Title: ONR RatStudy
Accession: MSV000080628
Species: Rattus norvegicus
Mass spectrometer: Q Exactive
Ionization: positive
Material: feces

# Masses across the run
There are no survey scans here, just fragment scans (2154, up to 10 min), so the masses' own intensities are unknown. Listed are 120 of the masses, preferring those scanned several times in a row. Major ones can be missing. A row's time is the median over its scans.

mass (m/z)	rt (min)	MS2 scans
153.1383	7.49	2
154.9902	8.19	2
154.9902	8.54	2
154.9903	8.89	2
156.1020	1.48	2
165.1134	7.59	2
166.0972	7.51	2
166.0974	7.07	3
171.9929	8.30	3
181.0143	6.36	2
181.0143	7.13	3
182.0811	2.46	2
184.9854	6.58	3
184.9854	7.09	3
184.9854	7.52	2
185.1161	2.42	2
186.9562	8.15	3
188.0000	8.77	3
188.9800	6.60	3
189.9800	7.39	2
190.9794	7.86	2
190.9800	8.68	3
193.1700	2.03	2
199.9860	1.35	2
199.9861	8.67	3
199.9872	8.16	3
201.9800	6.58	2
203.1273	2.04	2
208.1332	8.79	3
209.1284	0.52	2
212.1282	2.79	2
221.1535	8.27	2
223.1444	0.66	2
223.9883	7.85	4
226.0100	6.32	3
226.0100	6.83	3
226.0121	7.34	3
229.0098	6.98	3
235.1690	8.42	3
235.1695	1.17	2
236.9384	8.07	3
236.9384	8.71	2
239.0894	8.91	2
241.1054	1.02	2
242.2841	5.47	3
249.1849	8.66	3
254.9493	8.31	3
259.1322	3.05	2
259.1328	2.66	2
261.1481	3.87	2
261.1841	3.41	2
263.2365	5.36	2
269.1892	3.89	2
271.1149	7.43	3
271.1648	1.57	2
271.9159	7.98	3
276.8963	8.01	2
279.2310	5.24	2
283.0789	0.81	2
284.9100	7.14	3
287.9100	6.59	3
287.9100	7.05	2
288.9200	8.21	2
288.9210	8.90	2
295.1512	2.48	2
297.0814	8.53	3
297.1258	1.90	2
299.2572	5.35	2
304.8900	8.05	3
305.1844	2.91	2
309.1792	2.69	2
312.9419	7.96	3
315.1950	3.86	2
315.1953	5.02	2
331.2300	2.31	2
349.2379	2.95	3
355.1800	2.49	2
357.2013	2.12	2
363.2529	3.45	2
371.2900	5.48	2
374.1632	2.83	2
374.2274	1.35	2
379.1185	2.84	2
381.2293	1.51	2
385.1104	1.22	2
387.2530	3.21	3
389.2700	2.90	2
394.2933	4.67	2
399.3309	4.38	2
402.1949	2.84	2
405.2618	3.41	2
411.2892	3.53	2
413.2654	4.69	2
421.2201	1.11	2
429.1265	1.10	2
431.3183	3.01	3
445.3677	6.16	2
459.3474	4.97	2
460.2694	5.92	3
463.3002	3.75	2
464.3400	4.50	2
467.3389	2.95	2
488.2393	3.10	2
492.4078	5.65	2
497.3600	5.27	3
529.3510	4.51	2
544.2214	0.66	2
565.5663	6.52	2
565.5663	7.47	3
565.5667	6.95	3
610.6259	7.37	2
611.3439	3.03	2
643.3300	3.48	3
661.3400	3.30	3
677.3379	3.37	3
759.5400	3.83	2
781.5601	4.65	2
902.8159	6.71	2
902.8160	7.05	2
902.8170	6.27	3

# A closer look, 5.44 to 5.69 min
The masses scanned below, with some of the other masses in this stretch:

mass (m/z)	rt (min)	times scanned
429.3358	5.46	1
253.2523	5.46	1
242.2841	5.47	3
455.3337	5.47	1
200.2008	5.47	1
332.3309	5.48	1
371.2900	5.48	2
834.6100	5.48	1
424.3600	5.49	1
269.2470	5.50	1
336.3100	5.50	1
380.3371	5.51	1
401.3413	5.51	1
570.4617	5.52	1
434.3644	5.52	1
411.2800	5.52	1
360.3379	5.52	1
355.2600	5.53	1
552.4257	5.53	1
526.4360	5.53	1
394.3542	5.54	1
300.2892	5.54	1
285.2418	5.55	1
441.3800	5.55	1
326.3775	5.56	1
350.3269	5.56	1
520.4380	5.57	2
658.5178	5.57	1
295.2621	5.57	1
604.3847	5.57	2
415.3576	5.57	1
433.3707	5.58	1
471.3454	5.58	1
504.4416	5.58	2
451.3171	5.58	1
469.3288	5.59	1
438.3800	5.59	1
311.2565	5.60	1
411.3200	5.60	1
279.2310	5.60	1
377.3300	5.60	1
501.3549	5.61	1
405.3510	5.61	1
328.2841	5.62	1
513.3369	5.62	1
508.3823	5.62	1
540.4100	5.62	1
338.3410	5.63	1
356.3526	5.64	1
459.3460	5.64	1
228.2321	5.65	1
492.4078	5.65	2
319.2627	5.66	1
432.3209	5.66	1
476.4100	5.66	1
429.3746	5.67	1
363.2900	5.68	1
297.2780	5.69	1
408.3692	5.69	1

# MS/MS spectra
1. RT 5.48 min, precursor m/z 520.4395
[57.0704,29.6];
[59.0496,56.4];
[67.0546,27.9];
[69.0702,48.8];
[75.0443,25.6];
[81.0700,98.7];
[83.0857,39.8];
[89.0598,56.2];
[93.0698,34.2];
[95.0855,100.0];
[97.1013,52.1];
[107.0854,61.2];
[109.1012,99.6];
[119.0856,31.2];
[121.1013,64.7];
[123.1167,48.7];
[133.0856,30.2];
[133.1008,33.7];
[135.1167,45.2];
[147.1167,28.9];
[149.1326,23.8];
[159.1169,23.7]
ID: Ion formula probably C32H58NO4+. A better scan would help confirm this.
Fragment ions: 159.1169 C12H15+ | 149.1326 C11H17+ | 147.1167 C11H15+ | 135.1167 C10H15+ | 123.1167 C9H15+ | 119.0856 C9H11+ | 109.1012 C8H13+ | 107.0854 C8H11+ | 97.1013 C7H13+ | 95.0855 C7H11+ | 93.0698 C7H9+ | 83.0857 C6H11+ | 81.0700 C6H9+ | 75.0443 C3H7O2+ | 69.0702 C5H9+ | 67.0546 C5H7+ | 59.0496 C3H7O+ | 57.0704 C4H9+

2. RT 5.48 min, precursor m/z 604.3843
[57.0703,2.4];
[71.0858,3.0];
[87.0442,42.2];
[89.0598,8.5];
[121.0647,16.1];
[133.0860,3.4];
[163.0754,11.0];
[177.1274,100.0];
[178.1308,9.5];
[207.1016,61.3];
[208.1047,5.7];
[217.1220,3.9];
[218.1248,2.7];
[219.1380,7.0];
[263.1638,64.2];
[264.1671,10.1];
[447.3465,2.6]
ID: Likely Cc1cc(CCC(=O)OCCOCCOCCOC(=O)CCc2cc(C)c(O)c(C(C)(C)C)c2)cc(C(C)(C)C)c1O (C34H50O8, [M+NH4]+). Class: Benzene and substituted derivatives.
Fragment ions: 263.1638 C16H23O3+ (*CCOC(=O)CCc1cc(C)c(O)c(C(C)(C)C)c1) | 219.1380 C14H19O2+ (*C(=O)CCc1cc(C)c(O)c(C(C)(C)C)c1) | 207.1016 C12H15O3+ | 177.1274 C12H17O+ (*Cc1cc(C)c(O)c(C(C)(C)C)c1) | 163.0754 C10H11O2+ | 121.0647 C8H9O+ | 87.0442 C4H7O2+
Chance of each structure for C34H50O8 [M+NH4]+: Cc1cc(CCC(=O)OCCOCCOCCOC(=O)CCc2cc(C)c(O)c(C(C)(C)C)c2)cc(C(C)(C)C)c1O, p=0.85 | other, p=0.15

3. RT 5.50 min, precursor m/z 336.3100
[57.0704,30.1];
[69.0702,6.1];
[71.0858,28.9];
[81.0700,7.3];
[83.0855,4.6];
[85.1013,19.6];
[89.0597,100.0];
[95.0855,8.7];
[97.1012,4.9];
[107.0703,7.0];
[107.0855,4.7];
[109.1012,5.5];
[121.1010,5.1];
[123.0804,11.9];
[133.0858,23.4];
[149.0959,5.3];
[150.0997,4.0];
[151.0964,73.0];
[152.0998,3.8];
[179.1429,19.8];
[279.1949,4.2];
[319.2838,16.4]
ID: [M+NH4]+ of C18H38O4; probably Triethylene Glycol Monododecyl Ether, CCCCCCCCCCCCOCCOCCOCCO or a near isomer. Class: Organooxygen compounds.
Fragment ions: 319.2838 C18H39O4+ loss of NH3 | 179.1429 C12H19O+ | 151.0964 C6H15O4+ | 123.0804 C8H11O+ | 109.1012 C8H13+ | 107.0855 C8H11+ | 107.0703 C4H11O3+ | 97.1012 C7H13+ | 95.0855 C7H11+ | 85.1013 C6H13+ | 83.0855 C6H11+ | 81.0700 C6H9+ | 71.0858 C5H11+ | 69.0702 C5H9+ | 57.0704 C4H9+

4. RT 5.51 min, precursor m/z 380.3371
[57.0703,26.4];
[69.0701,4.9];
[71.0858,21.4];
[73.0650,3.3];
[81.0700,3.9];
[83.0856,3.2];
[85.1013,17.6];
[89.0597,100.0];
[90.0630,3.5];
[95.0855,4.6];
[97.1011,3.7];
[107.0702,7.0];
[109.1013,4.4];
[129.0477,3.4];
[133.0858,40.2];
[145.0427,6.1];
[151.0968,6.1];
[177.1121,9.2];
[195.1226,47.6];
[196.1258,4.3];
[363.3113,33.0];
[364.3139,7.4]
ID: [M+NH4]+ of C20H42O5; probably 3,6,9,12-Tetraoxatetracosan-1-ol, CCCCCCCCCCCCOCCOCCOCCOCCO or a near isomer. Class: Organooxygen compounds.
Fragment ions: 363.3113 C20H43O5+ loss of NH3 | 195.1226 C8H19O5+ | 151.0968 C6H15O4+ | 109.1013 C8H13+ | 107.0702 C4H11O3+ | 95.0855 C7H11+ | 85.1013 C6H13+ | 71.0858 C5H11+ | 69.0701 C5H9+ | 57.0703 C4H9+

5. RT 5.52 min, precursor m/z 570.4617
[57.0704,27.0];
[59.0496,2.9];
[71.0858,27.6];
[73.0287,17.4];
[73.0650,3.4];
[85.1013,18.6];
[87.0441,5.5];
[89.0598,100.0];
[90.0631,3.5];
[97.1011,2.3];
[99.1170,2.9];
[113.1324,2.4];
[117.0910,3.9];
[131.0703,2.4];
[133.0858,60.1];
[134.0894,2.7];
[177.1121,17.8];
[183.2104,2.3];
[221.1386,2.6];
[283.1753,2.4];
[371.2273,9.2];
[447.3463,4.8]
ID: Tentatively CCCCCCCCCCCCCOCCOCCOCCOCCOCCOCCOCCOCCO or a related isomer (C29H60O9, [M+NH4]+). Class: Organooxygen compounds.
Fragment ions: 371.2273 C16H35O9+ | 177.1121 C8H17O4+ | 89.0598 C4H9O2+ | 87.0441 C4H7O2+ | 85.1013 C6H13+ | 73.0287 C3H5O2+ | 71.0858 C5H11+ | 57.0704 C4H9+

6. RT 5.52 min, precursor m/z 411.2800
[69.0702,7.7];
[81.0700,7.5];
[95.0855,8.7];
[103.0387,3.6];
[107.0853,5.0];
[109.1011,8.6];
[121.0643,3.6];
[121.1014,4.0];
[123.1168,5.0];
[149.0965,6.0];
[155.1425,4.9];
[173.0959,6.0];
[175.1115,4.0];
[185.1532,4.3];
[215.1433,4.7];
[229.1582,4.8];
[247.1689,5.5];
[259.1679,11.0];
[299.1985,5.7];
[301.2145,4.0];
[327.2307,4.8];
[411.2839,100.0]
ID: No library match. No formula scored well. Fragments with one fitting formula: 149.0965 C10H13O+, 123.1168 C9H15+, 109.1011 C8H13+, 107.0853 C8H11+, 103.0387 C4H7O3+, 95.0855 C7H11+, 81.0700 C6H9+, 69.0702 C5H9+.

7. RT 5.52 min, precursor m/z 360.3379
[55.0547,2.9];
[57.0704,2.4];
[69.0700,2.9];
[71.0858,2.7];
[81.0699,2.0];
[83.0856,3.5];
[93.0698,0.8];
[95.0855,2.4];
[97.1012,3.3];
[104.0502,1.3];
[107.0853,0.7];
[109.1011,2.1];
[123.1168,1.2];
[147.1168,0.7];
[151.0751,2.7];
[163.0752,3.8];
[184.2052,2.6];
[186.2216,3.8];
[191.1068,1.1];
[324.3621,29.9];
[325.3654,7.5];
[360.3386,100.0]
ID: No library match. No formula scored well. Mass differences fit HCl to 324.3621. Fragments with one fitting formula: 109.1011 C8H13+, 97.1012 C7H13+, 95.0855 C7H11+, 83.0856 C6H11+, 81.0699 C6H9+, 71.0858 C5H11+, 69.0700 C5H9+, 57.0704 C4H9+, 55.0547 C4H7+.

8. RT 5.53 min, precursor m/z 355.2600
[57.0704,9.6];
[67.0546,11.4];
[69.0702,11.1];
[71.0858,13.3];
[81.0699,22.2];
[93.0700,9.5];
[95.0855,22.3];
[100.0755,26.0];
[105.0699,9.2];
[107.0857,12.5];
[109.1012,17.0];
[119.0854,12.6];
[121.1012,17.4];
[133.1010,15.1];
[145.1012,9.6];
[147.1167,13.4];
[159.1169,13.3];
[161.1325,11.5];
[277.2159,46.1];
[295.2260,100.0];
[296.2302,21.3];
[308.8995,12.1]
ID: Ion formula probably C22H36NaO2+. May be an in-source fragment.
Fragment ions: 277.2159 C18H29O2+ loss of C4H7Na | 161.1325 C12H17+ | 159.1169 C12H15+ | 147.1167 C11H15+ | 145.1012 C11H13+ | 119.0854 C9H11+ | 109.1012 C8H13+ | 107.0857 C8H11+ | 105.0699 C8H9+ | 95.0855 C7H11+ | 93.0700 C7H9+ | 81.0699 C6H9+ | 71.0858 C5H11+ | 69.0702 C5H9+ | 67.0546 C5H7+ | 57.0704 C4H9+

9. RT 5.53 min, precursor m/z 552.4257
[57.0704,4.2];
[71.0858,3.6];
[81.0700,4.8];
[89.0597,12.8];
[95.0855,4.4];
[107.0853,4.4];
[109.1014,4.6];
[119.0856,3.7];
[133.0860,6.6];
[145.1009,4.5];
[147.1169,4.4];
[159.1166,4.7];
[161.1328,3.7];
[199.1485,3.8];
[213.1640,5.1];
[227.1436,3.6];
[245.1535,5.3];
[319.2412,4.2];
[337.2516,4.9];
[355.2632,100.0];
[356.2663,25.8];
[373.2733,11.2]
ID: The ion is C32H58NO6+. Much of the strong signal is not assigned to this ion.

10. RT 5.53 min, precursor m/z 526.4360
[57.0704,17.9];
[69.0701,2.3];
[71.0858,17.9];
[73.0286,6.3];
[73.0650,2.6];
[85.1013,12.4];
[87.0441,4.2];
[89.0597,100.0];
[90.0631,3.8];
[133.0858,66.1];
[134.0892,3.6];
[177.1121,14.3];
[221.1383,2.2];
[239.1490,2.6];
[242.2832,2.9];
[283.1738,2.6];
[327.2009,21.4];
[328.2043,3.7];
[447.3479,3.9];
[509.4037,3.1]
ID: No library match. No formula scored well. Fragments with one fitting formula: 89.0597 C4H9O2+, 85.1013 C6H13+, 73.0286 C3H5O2+, 71.0858 C5H11+, 57.0704 C4H9+.

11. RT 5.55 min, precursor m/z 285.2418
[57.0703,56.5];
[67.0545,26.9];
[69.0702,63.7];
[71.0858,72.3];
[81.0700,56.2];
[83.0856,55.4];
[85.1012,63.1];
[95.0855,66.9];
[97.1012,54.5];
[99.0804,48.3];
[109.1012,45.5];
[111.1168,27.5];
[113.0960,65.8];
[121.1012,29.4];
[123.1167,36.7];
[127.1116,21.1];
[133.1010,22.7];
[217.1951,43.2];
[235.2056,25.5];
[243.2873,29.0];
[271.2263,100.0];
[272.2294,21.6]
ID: Level 3: related to the [M+H]+ ion of Methyl 12-hydroxyoctadecanoate, CCCCCCC(O)CCCCCCCCCCC(=O)OC, with -C2H6 (-30.0470 Da). Likely C17H32O3, observed as [M+H]+. Treat the relationship as a lead only.
Fragment ions: 235.2056 C16H27O+ | 217.1951 C16H25+ | 123.1167 C9H15+ | 111.1168 C8H15+ | 109.1012 C8H13+ | 97.1012 C7H13+ | 95.0855 C7H11+ | 85.1012 C6H13+ | 83.0856 C6H11+ | 81.0700 C6H9+ | 71.0858 C5H11+ | 69.0702 C5H9+ | 67.0545 C5H7+ | 57.0703 C4H9+

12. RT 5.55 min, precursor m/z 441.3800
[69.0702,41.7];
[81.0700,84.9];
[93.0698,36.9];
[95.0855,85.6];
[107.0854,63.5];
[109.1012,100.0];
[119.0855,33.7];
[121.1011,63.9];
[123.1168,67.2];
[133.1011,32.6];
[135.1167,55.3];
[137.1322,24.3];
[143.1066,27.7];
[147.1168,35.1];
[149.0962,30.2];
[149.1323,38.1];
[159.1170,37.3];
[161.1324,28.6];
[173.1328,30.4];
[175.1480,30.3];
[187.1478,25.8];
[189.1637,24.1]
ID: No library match. Candidate ion formulas, none certain: C24H49N4O3+ 0.87. The first would be C24H48N4O3 as [M+H]+. Under C24H49N4O3+: fragments: 189.1637 C14H21+, 187.1478 C14H19+, 175.1480 C13H19+, 173.1328 C13H17+, 161.1324 C12H17+, 159.1170 C12H15+, 149.1323 C11H17+, 149.0962 C10H13O+, 147.1168 C11H15+, 143.1066 C8H15O2+, 137.1322 C10H17+, 135.1167 C10H15+, 123.1168 C9H15+, 119.0855 C9H11+, 109.1012 C8H13+, 107.0854 C8H11+, 95.0855 C7H11+, 93.0698 C7H9+, 81.0700 C6H9+, 69.0702 C5H9+.

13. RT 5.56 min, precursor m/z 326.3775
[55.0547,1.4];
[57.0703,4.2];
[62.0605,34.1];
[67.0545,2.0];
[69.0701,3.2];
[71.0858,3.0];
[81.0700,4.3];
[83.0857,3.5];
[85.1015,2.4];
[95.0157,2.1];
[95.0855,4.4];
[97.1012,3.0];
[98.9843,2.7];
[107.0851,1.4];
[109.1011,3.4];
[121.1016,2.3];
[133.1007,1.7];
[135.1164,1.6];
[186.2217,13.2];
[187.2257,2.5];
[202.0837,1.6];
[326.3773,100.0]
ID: Ion formula probably C22H48N+. This spectrum alone may not be enough to confirm it.

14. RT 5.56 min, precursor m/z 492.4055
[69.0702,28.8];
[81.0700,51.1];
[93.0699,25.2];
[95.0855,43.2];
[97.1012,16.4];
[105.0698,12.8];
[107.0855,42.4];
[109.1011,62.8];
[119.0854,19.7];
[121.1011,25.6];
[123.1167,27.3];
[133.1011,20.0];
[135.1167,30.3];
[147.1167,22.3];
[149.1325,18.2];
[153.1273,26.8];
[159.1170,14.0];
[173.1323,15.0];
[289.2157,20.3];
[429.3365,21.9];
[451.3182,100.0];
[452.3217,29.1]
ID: C30H54NO4+; most likely C30H50O4 as [M+NH4]+. No structure assigned. Class: Prenol lipids.
Fragment ions: 429.3365 C28H45O3+ | 289.2157 C19H29O2+ | 173.1323 C13H17+ | 159.1170 C12H15+ | 153.1273 C10H17O+ | 149.1325 C11H17+ | 147.1167 C11H15+ | 135.1167 C10H15+ | 123.1167 C9H15+ | 119.0854 C9H11+ | 109.1011 C8H13+ | 107.0855 C8H11+ | 105.0698 C8H9+ | 97.1012 C7H13+ | 95.0855 C7H11+ | 93.0699 C7H9+ | 81.0700 C6H9+ | 69.0702 C5H9+

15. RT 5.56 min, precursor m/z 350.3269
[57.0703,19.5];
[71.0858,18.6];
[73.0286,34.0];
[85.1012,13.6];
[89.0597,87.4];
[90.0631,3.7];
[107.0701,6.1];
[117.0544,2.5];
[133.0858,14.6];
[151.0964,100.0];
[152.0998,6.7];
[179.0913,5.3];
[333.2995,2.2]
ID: Tentatively 2-[2-(2-tridecoxyethoxy)ethoxy]ethanol, CCCCCCCCCCCCCOCCOCCOCCO or a related isomer (C19H40O4, [M+NH4]+). Class: Organooxygen compounds.
Fragment ions: 151.0964 C6H15O4+ | 107.0701 C4H11O3+ | 85.1012 C6H13+ | 73.0286 C3H5O2+ | 71.0858 C5H11+ | 57.0703 C4H9+

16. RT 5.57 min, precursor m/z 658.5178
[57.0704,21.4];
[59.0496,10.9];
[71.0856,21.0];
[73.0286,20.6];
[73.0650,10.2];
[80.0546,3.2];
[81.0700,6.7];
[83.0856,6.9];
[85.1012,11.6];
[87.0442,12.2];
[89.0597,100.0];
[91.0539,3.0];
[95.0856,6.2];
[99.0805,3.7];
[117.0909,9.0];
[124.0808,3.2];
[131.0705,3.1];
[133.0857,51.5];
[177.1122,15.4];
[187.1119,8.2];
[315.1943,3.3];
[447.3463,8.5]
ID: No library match. No formula scored well. Fragments with one fitting formula: 95.0856 C7H11+, 89.0597 C4H9O2+, 87.0442 C4H7O2+, 85.1012 C6H13+, 83.0856 C6H11+, 81.0700 C6H9+, 73.0650 C4H9O+, 73.0286 C3H5O2+, 71.0856 C5H11+, 59.0496 C3H7O+, 57.0704 C4H9+.

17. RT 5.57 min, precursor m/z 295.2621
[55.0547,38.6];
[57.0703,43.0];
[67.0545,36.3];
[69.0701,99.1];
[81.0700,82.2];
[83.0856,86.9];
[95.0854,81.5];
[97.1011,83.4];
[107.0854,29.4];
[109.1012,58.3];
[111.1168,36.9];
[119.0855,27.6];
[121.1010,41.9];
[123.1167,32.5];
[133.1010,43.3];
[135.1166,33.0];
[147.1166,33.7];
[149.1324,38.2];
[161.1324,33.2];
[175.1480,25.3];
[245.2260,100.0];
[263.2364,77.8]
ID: A weak lead: FA 18:1;O methyl ester, C19H36O3, [M+H-H2O]+.
Fragment ions: 263.2364 C18H31O+ loss of CH4O | 245.2260 C18H29+ | 161.1324 C12H17+ | 149.1324 C11H17+ | 147.1166 C11H15+ | 135.1166 C10H15+ | 123.1167 C9H15+ | 119.0855 C9H11+ | 111.1168 C8H15+ | 109.1012 C8H13+ | 107.0854 C8H11+ | 97.1011 C7H13+ | 95.0854 C7H11+ | 83.0856 C6H11+ | 81.0700 C6H9+ | 69.0701 C5H9+ | 67.0545 C5H7+ | 57.0703 C4H9+ | 55.0547 C4H7+

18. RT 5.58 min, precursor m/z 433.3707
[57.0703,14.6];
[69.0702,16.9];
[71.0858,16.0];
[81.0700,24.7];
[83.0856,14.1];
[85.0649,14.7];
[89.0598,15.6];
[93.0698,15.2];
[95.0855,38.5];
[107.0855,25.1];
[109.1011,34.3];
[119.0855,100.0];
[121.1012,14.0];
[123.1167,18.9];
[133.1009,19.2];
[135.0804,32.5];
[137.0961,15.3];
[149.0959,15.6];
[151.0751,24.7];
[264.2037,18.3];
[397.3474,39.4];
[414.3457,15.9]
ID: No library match. Candidate ion formulas, none certain: C25H53O3S+ 0.23. Fragments with one fitting formula: 123.1167 C9H15+, 119.0855 C9H11+, 109.1011 C8H13+, 107.0855 C8H11+, 95.0855 C7H11+, 93.0698 C7H9+, 89.0598 C4H9O2+, 83.0856 C6H11+, 81.0700 C6H9+, 71.0858 C5H11+, 69.0702 C5H9+, 57.0703 C4H9+.

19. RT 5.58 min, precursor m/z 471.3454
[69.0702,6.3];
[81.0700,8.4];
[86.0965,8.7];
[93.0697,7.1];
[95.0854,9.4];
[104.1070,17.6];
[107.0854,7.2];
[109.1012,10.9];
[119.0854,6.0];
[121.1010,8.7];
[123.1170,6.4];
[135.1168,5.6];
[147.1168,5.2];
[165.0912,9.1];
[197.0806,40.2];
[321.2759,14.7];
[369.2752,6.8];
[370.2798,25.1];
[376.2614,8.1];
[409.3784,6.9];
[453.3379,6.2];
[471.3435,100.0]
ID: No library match. No formula scored well. Fragments with one fitting formula: 147.1168 C11H15+, 135.1168 C10H15+, 123.1170 C9H15+, 119.0854 C9H11+, 109.1012 C8H13+, 107.0854 C8H11+, 104.1070 C5H14NO+, 95.0854 C7H11+, 93.0697 C7H9+, 86.0965 C5H12N+, 81.0700 C6H9+, 69.0702 C5H9+.

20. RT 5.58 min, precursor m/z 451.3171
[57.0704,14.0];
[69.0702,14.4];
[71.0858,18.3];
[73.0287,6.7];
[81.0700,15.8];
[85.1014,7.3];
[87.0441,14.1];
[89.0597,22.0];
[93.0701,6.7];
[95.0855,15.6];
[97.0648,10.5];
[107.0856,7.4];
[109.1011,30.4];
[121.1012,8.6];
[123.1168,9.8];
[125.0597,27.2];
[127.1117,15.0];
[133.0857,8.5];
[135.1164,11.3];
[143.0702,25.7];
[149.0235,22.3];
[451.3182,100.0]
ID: Ion formula probably C28H44NaO3+. Another ion of the same compound would help confirm this.
Fragment ions: 451.3182 C28H44NaO3+ (precursor) | 149.0235 C8H5O3+ | 143.0702 C7H11O3+ | 135.1164 C10H15+ | 127.1117 C8H15O+ | 125.0597 C7H9O2+ | 123.1168 C9H15+ | 109.1011 C8H13+ | 107.0856 C8H11+ | 97.0648 C6H9O+ | 95.0855 C7H11+ | 93.0701 C7H9+ | 87.0441 C4H7O2+ | 85.1014 C6H13+ | 81.0700 C6H9+ | 73.0287 C3H5O2+ | 71.0858 C5H11+ | 69.0702 C5H9+ | 57.0704 C4H9+

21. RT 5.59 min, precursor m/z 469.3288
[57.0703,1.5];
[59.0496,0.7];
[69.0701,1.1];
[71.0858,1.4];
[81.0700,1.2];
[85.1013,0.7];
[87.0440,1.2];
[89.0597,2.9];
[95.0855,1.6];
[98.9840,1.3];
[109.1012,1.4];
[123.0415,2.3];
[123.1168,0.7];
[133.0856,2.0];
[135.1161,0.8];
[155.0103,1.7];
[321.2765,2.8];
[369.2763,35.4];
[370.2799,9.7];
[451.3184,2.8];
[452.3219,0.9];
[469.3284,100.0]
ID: The ion is C28H46NaO4+. Another ion of the same compound would help confirm this.
Fragment ions: 469.3284 C28H46NaO4+ (precursor) | 451.3184 C28H44NaO3+ loss of H2O | 369.2763 C23H38NaO2+ | 321.2765 C19H38NaO2+ | 123.0415 C5H8NaO2+ | 95.0855 C7H11+ | 71.0858 C5H11+ | 57.0703 C4H9+

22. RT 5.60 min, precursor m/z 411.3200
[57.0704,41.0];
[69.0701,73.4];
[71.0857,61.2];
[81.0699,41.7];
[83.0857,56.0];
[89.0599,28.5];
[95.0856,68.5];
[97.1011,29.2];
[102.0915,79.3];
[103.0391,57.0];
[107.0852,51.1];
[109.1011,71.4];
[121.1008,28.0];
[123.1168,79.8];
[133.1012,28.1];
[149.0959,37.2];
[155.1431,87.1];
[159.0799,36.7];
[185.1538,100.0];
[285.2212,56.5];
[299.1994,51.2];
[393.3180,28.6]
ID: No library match. Candidate ion formulas, none certain: C23H43N2O4+ 0.29. Fragments with one fitting formula: 123.1168 C9H15+, 109.1011 C8H13+, 107.0852 C8H11+, 103.0391 C4H7O3+, 97.1011 C7H13+, 95.0856 C7H11+, 89.0599 C4H9O2+, 83.0857 C6H11+, 81.0699 C6H9+, 71.0857 C5H11+, 69.0701 C5H9+, 57.0704 C4H9+.

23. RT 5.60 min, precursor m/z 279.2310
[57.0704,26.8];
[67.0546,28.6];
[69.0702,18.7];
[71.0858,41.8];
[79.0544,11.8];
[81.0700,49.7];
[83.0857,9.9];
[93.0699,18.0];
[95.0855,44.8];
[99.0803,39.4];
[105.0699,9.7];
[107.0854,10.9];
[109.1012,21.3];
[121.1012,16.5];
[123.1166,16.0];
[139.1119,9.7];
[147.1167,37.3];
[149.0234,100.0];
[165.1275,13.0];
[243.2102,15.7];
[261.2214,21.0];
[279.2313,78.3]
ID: The ion is C18H31O2+. Class: Fatty Acyls.
Fragment ions: 279.2313 C18H31O2+ (precursor) | 261.2214 C18H29O+ loss of H2O | 243.2102 C18H27+ loss of 2 H2O | 165.1275 C11H17O+ | 147.1167 C11H15+ | 139.1119 C9H15O+ | 123.1166 C9H15+ | 109.1012 C8H13+ | 107.0854 C8H11+ | 105.0699 C8H9+ | 99.0803 C6H11O+ | 95.0855 C7H11+ | 93.0699 C7H9+ | 83.0857 C6H11+ | 81.0700 C6H9+ | 79.0544 C6H7+ | 71.0858 C5H11+ | 69.0702 C5H9+ | 67.0546 C5H7+ | 57.0704 C4H9+

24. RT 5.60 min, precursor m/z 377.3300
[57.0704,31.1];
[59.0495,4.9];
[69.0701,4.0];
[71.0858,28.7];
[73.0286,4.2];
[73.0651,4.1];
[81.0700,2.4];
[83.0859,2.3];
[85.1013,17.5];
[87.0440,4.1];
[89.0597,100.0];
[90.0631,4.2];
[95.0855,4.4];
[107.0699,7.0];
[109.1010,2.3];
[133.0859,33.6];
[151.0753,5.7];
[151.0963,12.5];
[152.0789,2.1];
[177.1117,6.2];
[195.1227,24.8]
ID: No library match. No formula scored well. Fragments with one fitting formula: 107.0699 C4H11O3+, 89.0597 C4H9O2+, 85.1013 C6H13+, 71.0858 C5H11+, 57.0704 C4H9+.

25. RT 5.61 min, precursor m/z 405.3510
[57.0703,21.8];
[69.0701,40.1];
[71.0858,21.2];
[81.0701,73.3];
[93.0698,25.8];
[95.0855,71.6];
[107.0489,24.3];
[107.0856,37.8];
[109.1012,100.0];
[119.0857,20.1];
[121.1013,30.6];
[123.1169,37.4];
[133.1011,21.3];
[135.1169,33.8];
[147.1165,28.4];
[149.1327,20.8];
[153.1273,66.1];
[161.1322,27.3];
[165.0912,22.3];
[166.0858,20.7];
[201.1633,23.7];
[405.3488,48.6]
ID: The ion is C30H45+.
Fragment ions: 405.3488 C30H45+ (precursor) | 201.1633 C15H21+ | 161.1322 C12H17+ | 149.1327 C11H17+ | 147.1165 C11H15+ | 135.1169 C10H15+ | 123.1169 C9H15+ | 119.0857 C9H11+ | 109.1012 C8H13+ | 107.0856 C8H11+ | 95.0855 C7H11+ | 93.0698 C7H9+ | 81.0701 C6H9+ | 71.0858 C5H11+ | 69.0701 C5H9+ | 57.0703 C4H9+
Chance of each structure for C30H48O2 [M+H-2H2O]+: Ganodermadiol, CC(=CCCC(C)C1CCC2(C)C3=CCC4C(C)(CCC(O)C4(C)C)C3=CCC12C)CO, p=0.10 | other, p=0.90

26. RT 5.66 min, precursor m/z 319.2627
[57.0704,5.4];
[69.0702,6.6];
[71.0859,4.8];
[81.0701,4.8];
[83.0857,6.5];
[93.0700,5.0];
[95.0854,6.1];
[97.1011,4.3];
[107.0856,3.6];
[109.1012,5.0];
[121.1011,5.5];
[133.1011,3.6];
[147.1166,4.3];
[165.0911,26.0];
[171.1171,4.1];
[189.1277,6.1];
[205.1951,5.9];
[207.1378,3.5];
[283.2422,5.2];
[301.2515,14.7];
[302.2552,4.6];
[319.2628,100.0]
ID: The ion is C21H35O2+.
Fragment ions: 319.2628 C21H35O2+ (precursor) | 301.2515 C21H33O+ loss of H2O | 283.2422 C21H31+ loss of 2 H2O | 207.1378 C13H19O2+ | 205.1951 C15H25+ | 189.1277 C13H17O+ | 171.1171 C13H15+ | 165.0911 C10H13O2+ | 147.1166 C11H15+ | 109.1012 C8H13+ | 107.0856 C8H11+ | 97.1011 C7H13+ | 95.0854 C7H11+ | 93.0700 C7H9+ | 83.0857 C6H11+ | 81.0701 C6H9+ | 71.0859 C5H11+ | 69.0702 C5H9+ | 57.0704 C4H9+

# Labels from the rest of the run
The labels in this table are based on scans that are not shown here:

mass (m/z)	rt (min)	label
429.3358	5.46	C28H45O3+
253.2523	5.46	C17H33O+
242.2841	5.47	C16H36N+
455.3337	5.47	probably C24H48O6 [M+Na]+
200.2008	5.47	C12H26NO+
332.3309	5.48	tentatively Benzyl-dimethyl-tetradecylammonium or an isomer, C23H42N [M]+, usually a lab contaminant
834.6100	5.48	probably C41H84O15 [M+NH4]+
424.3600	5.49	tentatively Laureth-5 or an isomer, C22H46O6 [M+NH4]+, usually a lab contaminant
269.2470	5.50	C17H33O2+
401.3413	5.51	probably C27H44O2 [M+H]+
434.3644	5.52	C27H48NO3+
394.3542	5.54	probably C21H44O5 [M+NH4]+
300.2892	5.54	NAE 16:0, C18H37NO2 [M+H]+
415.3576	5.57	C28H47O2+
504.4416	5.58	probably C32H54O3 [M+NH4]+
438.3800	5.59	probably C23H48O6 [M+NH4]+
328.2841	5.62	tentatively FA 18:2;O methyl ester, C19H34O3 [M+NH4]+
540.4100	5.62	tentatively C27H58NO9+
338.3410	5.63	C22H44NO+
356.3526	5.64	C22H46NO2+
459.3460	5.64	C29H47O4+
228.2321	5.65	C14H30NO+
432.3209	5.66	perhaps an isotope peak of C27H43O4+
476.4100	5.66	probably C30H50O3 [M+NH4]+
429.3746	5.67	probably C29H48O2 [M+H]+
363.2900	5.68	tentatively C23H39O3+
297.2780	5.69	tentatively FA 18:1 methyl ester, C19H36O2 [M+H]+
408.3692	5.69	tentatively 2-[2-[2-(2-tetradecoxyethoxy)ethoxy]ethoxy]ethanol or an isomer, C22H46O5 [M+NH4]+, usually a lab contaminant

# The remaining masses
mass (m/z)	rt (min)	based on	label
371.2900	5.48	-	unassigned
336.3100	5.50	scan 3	likely Triethylene Glycol Monododecyl Ether or an isomer, C18H38O4 [M+NH4]+, usually a lab contaminant
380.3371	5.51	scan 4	likely 3,6,9,12-Tetraoxatetracosan-1-ol or an isomer, C20H42O5 [M+NH4]+, usually a lab contaminant
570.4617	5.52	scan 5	tentatively CCCCCCCCCCCCCOCCOCCOCCOCCOCCOCCOCCOCCO or an isomer, C29H60O9 [M+NH4]+, usually a lab contaminant
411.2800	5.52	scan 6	unassigned
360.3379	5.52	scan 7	unassigned
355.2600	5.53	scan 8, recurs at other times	tentatively C22H36NaO2+ (perhaps background, or a peak's tail)
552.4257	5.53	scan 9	probably C32H58NO6+ (the spectrum may be mixed)
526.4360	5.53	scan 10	unassigned
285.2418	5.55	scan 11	probably C17H32O3 [M+H]+
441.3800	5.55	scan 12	unassigned
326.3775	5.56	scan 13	tentatively C22H48N+
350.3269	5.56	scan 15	tentatively 2-[2-(2-tridecoxyethoxy)ethoxy]ethanol or an isomer, C19H40O4 [M+NH4]+, usually a lab contaminant
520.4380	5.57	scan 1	tentatively C32H58NO4+
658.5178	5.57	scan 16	unassigned
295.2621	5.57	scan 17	tentatively FA 18:1;O methyl ester, C19H36O3 [M+H-H2O]+
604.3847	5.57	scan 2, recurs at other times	likely Cc1cc(CCC(=O)OCCOCCOCCOC(=O)CCc2cc(C)c(O)c(C(C)(C)C)c2)cc(C(C)(C)C)c1O, C34H50O8 [M+NH4]+, usually a lab contaminant (perhaps background, or a peak's tail)
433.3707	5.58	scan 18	unassigned
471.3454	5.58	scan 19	unassigned
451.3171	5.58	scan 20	tentatively C28H44NaO3+
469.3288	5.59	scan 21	probably C28H46NaO4+
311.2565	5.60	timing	probably [M+H]+ of the molecule that gives 328.2841 (tentatively FA 18:2;O methyl ester)
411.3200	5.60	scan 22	unassigned
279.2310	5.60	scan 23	C18H31O2+
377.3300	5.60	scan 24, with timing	probably [M+H]+ of the molecule that gives 394.3542 (C21H44O5)
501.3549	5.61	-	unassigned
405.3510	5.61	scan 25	C30H45+
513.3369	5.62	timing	probably [M+K]+ of the molecule that gives 492.4078 (C30H50O4)
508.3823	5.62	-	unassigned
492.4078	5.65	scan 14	probably C30H50O4 [M+NH4]+
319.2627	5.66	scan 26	C21H35O2+

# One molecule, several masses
- At 5.54 min, 2 masses probably come from one molecule, C21H44O5: 394.3542 [M+NH4]+ and 377.3300 [M+H]+.
- At 5.62 min, 2 masses probably come from one molecule, tentatively FA 18:2;O methyl ester (C19H34O3): 328.2841 [M+NH4]+ and 311.2565 [M+H]+.
- At 5.65 min, 2 masses probably come from one molecule, C30H50O4: 492.4078 [M+NH4]+ and 513.3369 [M+K]+.